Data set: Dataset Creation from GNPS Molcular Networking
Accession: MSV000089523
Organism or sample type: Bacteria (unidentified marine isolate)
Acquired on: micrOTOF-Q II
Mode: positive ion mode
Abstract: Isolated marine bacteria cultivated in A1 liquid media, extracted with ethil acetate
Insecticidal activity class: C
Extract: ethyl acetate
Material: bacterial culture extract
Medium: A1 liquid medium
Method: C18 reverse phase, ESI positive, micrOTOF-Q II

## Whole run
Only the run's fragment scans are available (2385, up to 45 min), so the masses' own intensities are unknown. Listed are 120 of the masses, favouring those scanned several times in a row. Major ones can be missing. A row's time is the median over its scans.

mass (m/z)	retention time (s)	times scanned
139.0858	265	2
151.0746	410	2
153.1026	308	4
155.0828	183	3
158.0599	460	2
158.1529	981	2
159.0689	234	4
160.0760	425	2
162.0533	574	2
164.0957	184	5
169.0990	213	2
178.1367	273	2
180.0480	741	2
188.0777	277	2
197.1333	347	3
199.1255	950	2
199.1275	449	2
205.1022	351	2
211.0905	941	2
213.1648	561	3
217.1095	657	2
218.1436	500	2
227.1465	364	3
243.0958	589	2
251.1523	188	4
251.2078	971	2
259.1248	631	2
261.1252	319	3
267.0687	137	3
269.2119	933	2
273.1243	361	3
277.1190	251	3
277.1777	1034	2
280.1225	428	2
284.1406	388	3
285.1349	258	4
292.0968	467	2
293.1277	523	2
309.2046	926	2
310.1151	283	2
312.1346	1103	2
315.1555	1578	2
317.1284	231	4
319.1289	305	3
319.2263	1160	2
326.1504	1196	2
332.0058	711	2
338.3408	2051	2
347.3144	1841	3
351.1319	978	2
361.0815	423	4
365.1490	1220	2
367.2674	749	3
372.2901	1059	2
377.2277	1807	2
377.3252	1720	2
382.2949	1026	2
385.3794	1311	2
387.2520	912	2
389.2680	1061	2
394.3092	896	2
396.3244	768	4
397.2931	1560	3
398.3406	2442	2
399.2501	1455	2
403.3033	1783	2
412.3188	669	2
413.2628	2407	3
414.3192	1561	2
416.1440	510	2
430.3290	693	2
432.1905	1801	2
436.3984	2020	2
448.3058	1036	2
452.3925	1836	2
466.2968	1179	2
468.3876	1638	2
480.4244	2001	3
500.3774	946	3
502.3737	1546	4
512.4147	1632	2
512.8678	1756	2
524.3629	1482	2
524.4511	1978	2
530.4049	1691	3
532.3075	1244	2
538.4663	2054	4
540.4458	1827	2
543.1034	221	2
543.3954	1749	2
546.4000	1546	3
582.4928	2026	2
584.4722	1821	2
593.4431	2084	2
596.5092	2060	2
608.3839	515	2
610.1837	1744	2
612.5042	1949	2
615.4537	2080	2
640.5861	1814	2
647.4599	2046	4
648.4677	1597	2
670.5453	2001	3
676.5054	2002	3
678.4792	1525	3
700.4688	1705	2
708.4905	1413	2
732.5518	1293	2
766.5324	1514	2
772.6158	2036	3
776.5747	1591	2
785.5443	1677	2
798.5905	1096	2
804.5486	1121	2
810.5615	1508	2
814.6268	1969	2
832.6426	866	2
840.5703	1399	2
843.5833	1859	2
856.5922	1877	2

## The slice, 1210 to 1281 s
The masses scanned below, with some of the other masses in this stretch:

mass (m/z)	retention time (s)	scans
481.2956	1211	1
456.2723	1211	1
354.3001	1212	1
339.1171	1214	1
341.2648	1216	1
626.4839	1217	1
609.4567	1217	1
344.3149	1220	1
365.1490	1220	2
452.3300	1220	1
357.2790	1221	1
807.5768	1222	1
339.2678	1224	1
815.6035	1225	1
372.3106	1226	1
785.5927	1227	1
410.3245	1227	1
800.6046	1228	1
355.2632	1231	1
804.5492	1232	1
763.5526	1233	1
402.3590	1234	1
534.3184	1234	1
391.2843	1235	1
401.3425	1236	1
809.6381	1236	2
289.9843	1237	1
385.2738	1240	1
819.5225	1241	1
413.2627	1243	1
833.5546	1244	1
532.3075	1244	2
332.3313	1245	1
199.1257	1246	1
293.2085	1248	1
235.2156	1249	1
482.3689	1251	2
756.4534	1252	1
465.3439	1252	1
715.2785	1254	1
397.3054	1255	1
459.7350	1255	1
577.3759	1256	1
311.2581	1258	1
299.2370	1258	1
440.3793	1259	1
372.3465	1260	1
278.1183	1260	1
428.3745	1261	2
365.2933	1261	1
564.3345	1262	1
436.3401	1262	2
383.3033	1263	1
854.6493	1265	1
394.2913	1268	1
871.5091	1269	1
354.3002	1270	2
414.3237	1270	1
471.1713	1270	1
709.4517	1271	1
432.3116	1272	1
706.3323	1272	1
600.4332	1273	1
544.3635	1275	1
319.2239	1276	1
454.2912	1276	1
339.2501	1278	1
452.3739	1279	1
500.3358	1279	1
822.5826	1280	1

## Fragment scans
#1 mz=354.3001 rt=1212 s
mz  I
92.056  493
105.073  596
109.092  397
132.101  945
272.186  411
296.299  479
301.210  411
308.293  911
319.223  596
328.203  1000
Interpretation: Best ion formula, uncertain: C21H40NO3+. Much of the strong signal is not assigned to this ion.

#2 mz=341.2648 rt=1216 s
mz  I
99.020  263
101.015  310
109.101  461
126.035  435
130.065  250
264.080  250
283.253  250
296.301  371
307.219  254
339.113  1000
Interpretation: Low-mass fragments fit 130.065 C9H8N+, 109.101 C8H13+. Often a marker: 130.065 (indole methylene); isomers are possible.

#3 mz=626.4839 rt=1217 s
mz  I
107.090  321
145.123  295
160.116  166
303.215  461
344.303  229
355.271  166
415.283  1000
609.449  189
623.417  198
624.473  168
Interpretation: Low-mass fragments fit 145.123 C8H17O2+.

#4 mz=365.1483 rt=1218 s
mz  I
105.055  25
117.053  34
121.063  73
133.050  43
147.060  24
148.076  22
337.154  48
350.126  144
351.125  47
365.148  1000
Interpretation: C21H21N2O4+; most likely C21H20N2O4 as [M+H]+. No structure assigned. This scan alone may not settle the call. Confidence 0.76.
Assigned peaks:
  117.053 C5H9O3+
  133.050 C5H9O4+
  337.154 C20H21N2O3+ loss of CO
  350.126 C20H18N2O4+•
  365.148 C21H21N2O4+ (precursor)
Candidates for C21H20N2O4 [M+H]+, with the chance of each:
  Nocazine G, COc1ccc(C=c2c(OC)nc(=Cc3ccc(O)cc3)c(=O)n2C)cc1 (0.10)
  COC(=O)c1ccc2[nH]c(=O)c(N3CCCc4cc(OC)ccc43)cc2c1 (0.03)
  COC(=O)c1ccc2[nH]c(=O)c(N3CCCc4ccc(OC)cc43)cc2c1 (0.03)
  something else (0.84)

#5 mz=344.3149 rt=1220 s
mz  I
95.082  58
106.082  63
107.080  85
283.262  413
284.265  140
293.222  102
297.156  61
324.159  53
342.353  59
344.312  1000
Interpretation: The ion is C20H42NO3+.

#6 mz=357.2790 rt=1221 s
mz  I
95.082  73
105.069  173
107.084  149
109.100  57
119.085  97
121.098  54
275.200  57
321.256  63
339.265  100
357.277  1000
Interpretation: Tentative formulas, best first: C24H37O2+, score 0.95. Assuming C24H37O2+: assigned product ions: 339.265 C24H35O+, 321.256 C24H33+, 275.200 C18H27O2+, 119.085 C9H11+, 109.100 C8H13+, 107.084 C8H11+, 105.069 C8H9+. Precursor loses 2 H2O to 321.256.

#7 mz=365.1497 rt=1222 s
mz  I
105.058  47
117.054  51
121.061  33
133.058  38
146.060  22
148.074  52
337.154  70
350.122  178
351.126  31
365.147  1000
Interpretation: C21H21N2O4+; most likely C21H20N2O4 as [M+H]+. No structure assigned. Confidence 0.86.
Assigned peaks:
  117.054 C5H9O3+
  121.061 C3H9N2O3+
  146.060 C9H8NO+
  148.074 C9H10NO+
  337.154 C20H21N2O3+ loss of CO
  350.122 C20H18N2O4+•
  365.147 C21H21N2O4+ (precursor)
Candidates for C21H20N2O4 [M+H]+, with the chance of each:
  Nocazine G, COc1ccc(C=c2c(OC)nc(=Cc3ccc(O)cc3)c(=O)n2C)cc1 (0.14)
  COC(=O)c1ccc2[nH]c(=O)c(N3CCCc4cc(OC)ccc43)cc2c1 (0.05)
  COC(=O)c1ccc2[nH]c(=O)c(N3CCCc4ccc(OC)cc43)cc2c1 (0.04)
  something else (0.77)

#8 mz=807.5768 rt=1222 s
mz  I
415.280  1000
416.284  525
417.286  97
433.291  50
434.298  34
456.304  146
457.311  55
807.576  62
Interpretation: The ion is C48H80NaO8+. Confidence 0.97.

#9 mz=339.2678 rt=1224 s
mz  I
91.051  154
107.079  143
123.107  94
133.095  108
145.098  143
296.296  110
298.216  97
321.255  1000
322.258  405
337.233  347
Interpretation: Precursor loses H2O to 321.255.

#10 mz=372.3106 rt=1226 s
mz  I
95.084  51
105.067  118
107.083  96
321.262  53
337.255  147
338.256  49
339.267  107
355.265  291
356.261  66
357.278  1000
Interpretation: Best ion formula, uncertain: C21H42NO4+. Much of the strong signal is not assigned to this ion.

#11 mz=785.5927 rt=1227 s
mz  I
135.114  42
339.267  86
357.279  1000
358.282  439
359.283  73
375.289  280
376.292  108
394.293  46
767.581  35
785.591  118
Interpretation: The ion is C48H81O8+. Confidence 1.00.
Assigned peaks:
  339.267 C24H35O+
  357.279 C24H37O2+
  375.289 C24H39O3+
  785.591 C48H81O8+ (precursor)

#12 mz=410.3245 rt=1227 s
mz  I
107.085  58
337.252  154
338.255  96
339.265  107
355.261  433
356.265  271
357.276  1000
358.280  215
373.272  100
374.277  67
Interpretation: Likely ChenoDeoxyCholic acid, CC(CCC(=O)O)C1CCC2C3C(O)CC4CC(O)CCC4(C)C3CCC12C or a close isomer (C24H40O4, [M+NH4]+). Much of the strong signal is not assigned to this ion.

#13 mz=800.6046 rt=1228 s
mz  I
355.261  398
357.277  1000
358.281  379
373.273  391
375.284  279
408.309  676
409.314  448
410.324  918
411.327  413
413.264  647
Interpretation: Best ion formula, uncertain: C48H82NO8+. Confidence 0.62.
Assigned peaks:
  355.261 C24H35O2+
  357.277 C24H37O2+
  373.273 C24H37O3+
  408.309 C24H42NO4+
  409.314 C21H45O7+
  410.324 C24H44NO4+
  413.264 C26H37O4+

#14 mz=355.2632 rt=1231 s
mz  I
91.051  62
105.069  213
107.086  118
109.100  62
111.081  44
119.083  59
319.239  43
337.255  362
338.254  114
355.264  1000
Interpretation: Best ion formula, uncertain: C24H35O2+.

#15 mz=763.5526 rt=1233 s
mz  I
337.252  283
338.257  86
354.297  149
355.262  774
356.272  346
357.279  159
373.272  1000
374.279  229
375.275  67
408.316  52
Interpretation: C48H75O7+; most likely C48H74O7 as [M+H]+. No structure assigned. Confidence 0.74.
Assigned peaks:
  337.252 C24H33O+
  355.262 C24H35O2+
  357.279 C24H37O2+
  373.272 C24H37O3+
  374.279 C24H38O3+•

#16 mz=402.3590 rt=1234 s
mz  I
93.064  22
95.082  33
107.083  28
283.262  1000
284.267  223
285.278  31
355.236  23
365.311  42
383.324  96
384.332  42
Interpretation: Tentatively 2-hexadecanoyloxyethyl-bis(2-hydroxyethyl)-methylazanium, CCCCCCCCCCCCCCCC(=O)OCC[N+](C)(CCO)CCO or a related isomer (C23H48NO4, [M]+). This scan alone may not settle the call. Confidence 0.64.
Assigned peaks:
  283.262 C18H35O2+ loss of C5H13NO2

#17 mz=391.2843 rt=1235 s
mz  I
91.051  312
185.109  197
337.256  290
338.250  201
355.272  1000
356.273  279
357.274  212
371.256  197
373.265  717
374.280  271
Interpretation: Best ion formula, uncertain: C24H39O4+. Much of the strong signal is not assigned to this ion.

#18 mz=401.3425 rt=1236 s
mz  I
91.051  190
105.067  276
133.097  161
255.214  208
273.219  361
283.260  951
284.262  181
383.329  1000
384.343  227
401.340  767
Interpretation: C27H45O2+; most likely C27H44O2 as [M+H]+. No structure assigned. Confidence 0.91. Class: Steroids and steroid derivatives.
Assigned peaks:
  273.219 C19H29O+ loss of C8H16O
  283.260 C18H35O2+ loss of C9H10
  383.329 C27H43O+ loss of H2O
Candidates, with the chance of each:
  alfacalcidol, C=C1C(=CC=C2CCCC3(C)C2CCC3C(C)CCCC(C)C)CC(O)CC1O as [M+H]+ (0.32)
  cholesta-5,7-dien-3beta,24S-diol, CC(C)C(O)CCC(C)C1CCC2C3=CC=C4CC(O)CCC4(C)C3CCC21C as [M+H]+ (0.09)
  20,22-dihydroxycholesterol, CC(C)CCC(O)C(C)(O)C1CCC2C3CC=C4CC(O)CCC4(C)C3CCC21C as [M+H-H2O]+ (0.08)
  Colestolone, CC(C)CCCC(C)C1CC(=O)C2=C3CCC4CC(O)CCC4(C)C3CCC21C as [M+H]+ (0.05)
  something else (0.46)

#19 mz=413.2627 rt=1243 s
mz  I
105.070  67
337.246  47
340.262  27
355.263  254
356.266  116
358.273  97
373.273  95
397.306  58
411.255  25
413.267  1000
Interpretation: Low-mass fragments fit 105.070 C8H9+.

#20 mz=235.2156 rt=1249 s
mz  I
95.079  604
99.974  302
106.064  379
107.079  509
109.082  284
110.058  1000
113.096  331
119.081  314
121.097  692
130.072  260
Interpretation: No confident match or formula.

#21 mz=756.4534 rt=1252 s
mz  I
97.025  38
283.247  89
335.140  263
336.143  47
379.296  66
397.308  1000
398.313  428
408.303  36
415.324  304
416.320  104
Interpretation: The ion is C39H66NO13+. Confidence 0.99.
Assigned peaks:
  335.140 C25H19O+
  379.296 C27H39O+
  397.308 C27H41O2+

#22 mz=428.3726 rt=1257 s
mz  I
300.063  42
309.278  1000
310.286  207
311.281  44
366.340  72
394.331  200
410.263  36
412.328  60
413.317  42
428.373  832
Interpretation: The ion is C25H50NO4+. Confidence 0.96.
Assigned peaks:
  309.278 C20H37O2+ loss of C5H13NO2
  394.331 C24H44NO3+
  428.373 C25H50NO4+ (precursor)

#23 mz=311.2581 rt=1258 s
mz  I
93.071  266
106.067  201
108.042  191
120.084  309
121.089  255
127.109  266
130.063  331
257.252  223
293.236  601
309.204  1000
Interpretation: Best ion formula, uncertain: C19H35O3+. Much of the strong signal is not assigned to this ion.

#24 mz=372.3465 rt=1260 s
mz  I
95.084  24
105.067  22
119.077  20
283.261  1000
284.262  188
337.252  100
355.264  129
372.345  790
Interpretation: Tentatively 2-hexadecanoyloxyethyl-(2-hydroxyethyl)-dimethylazanium, CCCCCCCCCCCCCCCC(=O)OCC[N+](C)(C)CCO or a related isomer (C22H46NO3, [M]+). This scan alone may not settle the call. Confidence 0.56.
Assigned peaks:
  283.261 C18H35O2+ loss of C4H11NO
  372.345 C22H46NO3+ (precursor)

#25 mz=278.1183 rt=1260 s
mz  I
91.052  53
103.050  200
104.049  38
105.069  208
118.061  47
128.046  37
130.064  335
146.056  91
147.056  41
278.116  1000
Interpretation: Low-mass fragments fit 104.049 C7H6N+.

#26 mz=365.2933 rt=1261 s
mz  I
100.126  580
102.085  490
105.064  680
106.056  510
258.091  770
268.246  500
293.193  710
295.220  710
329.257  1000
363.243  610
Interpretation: Low-mass fragments fit 105.064 C3H9N2O2+.

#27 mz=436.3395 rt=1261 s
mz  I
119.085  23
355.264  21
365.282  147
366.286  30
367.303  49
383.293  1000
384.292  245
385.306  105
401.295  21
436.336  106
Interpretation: C26H46NO4+; most likely C26H42O4 as [M+NH4]+. No structure assigned. Confidence 0.72.
Assigned peaks:
  365.282 C26H37O+
  383.293 C26H39O2+ loss of 2 H2O + NH3
  436.336 C26H46NO4+ (precursor)

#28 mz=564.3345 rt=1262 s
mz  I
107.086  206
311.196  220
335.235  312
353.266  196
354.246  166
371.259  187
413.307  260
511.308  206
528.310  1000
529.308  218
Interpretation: Precursor loses 2 H2O to 528.310. Low-mass fragments fit 107.086 C8H11+.

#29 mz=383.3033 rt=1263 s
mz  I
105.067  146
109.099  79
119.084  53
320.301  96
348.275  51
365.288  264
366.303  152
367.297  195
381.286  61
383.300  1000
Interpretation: Low-mass fragments fit 119.084 C9H11+.

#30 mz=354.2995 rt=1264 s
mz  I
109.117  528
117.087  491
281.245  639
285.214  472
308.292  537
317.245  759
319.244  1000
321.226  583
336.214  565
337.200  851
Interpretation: Precursor loses CH2O2 to 308.292.

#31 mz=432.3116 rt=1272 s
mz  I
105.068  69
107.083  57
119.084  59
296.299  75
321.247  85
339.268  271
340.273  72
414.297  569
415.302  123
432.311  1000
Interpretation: The ion is C26H42NO4+. Confidence 1.00.
Assigned peaks:
  119.084 C9H11+
  339.268 C24H35O+ loss of C2H7NO3
  414.297 C26H40NO3+ loss of H2O
  432.311 C26H42NO4+ (precursor)

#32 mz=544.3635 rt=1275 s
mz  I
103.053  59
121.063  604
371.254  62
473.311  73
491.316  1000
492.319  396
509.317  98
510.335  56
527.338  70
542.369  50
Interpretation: C32H50NO6+; most likely C32H46O6 as [M+NH4]+. No structure assigned. Confidence 0.84. Class: Steroids and steroid derivatives.
Assigned peaks:
  103.053 C8H7+
  371.254 C24H35O3+ loss of C8H15NO3
  491.316 C32H43O4+ loss of 2 H2O + NH3
  527.338 C32H47O6+ loss of NH3

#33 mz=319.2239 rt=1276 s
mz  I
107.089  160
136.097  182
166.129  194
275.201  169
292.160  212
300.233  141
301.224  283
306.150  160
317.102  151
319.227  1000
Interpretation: Low-mass fragments fit 136.097 C5H14NO3+.

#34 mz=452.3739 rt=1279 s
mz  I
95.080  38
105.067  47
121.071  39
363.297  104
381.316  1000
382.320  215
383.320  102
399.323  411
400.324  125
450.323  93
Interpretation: Best ion formula, uncertain: C27H50NO4+. Confidence 0.66.
Assigned peaks:
  381.316 C27H41O+
  399.323 C27H43O2+ loss of 2 H2O + NH3
Candidates for C27H46O4 [M+NH4]+, with the chance of each:
  7alpha,12alpha,24-trihydroxy-5beta-cholestan-3-one, CC(C)C(O)CCC(C)C1CCC2C3C(O)CC4CC(=O)CCC4(C)C3CC(O)C12C (0.04)
  5alpha-Cholest-25-ene-3alpha,7alpha,12alpha,26-tetrol, CC(=CO)CCCC(C)C1CCC2C3C(O)CC4CC(O)CCC4(C)C3CC(O)C12C (0.04)
  3alpha,12alpha,25-Trihydroxy-5beta-cholestan-7-one, CC(CCCC(C)(C)O)C1CCC2C3C(=O)CC4CC(O)CCC4(C)C3CC(O)C12C (0.03)
  something else (0.89)

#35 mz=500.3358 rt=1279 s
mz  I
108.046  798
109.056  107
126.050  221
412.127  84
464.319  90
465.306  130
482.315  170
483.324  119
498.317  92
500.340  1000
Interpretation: Unassigned.

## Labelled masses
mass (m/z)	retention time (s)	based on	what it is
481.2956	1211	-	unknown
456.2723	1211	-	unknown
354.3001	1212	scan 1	tentatively C21H40NO3+ (the spectrum may be mixed)
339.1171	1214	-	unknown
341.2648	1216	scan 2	unknown
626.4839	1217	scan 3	unknown
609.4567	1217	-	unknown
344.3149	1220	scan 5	probably C20H42NO3+
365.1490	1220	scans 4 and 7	probably C21H20N2O4 [M+H]+
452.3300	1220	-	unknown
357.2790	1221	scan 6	unknown
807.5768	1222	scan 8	C48H80NaO8+
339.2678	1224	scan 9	unknown
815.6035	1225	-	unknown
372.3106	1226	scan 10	tentatively C21H42NO4+ (the spectrum may be mixed)
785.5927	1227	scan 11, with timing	probably [2M+H]+ of the molecule that gives 410.3245 (likely ChenoDeoxyCholic acid or an isomer)
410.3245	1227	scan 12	likely ChenoDeoxyCholic acid or an isomer, C24H40O4 [M+NH4]+ (the spectrum may be mixed)
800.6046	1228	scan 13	tentatively C48H82NO8+
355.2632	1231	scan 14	tentatively C24H35O2+
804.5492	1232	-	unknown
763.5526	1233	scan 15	probably C48H74O7 [M+H]+
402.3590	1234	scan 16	tentatively 2-hexadecanoyloxyethyl-bis(2-hydroxyethyl)-methylazanium or an isomer, C23H48NO4 [M]+, usually a lab contaminant
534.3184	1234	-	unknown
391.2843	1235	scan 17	tentatively C24H39O4+ (the spectrum may be mixed)
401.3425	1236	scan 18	probably C27H44O2 [M+H]+
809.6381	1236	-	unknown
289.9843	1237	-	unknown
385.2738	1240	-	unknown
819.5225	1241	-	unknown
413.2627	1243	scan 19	unknown
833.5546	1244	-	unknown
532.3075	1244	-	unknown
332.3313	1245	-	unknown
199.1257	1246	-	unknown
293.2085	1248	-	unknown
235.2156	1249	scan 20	unknown
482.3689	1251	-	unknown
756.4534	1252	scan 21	C39H66NO13+
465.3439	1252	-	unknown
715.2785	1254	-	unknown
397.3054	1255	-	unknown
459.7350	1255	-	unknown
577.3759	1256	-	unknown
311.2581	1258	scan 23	tentatively C19H35O3+ (the spectrum may be mixed)
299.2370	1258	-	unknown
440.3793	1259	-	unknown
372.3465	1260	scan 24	tentatively 2-hexadecanoyloxyethyl-(2-hydroxyethyl)-dimethylazanium or an isomer, C22H46NO3 [M]+
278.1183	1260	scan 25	unknown
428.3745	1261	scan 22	C25H50NO4+
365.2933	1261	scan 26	unknown
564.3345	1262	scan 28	unknown
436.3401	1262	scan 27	probably C26H42O4 [M+NH4]+
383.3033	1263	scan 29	unknown
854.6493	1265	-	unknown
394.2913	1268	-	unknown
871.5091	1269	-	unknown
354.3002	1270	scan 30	unknown
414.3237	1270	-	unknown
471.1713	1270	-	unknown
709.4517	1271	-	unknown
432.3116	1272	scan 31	C26H42NO4+
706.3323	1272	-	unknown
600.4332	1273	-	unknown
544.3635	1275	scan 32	probably C32H46O6 [M+NH4]+
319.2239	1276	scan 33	unknown
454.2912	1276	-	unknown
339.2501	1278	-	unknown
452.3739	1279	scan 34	tentatively C27H50NO4+
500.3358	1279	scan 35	unknown
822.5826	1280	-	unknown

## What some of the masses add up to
- At 1227 s, 2 masses probably come from one molecule, likely ChenoDeoxyCholic acid or an isomer (C24H40O4): 410.3245 [M+NH4]+ and 785.5927 [2M+H]+.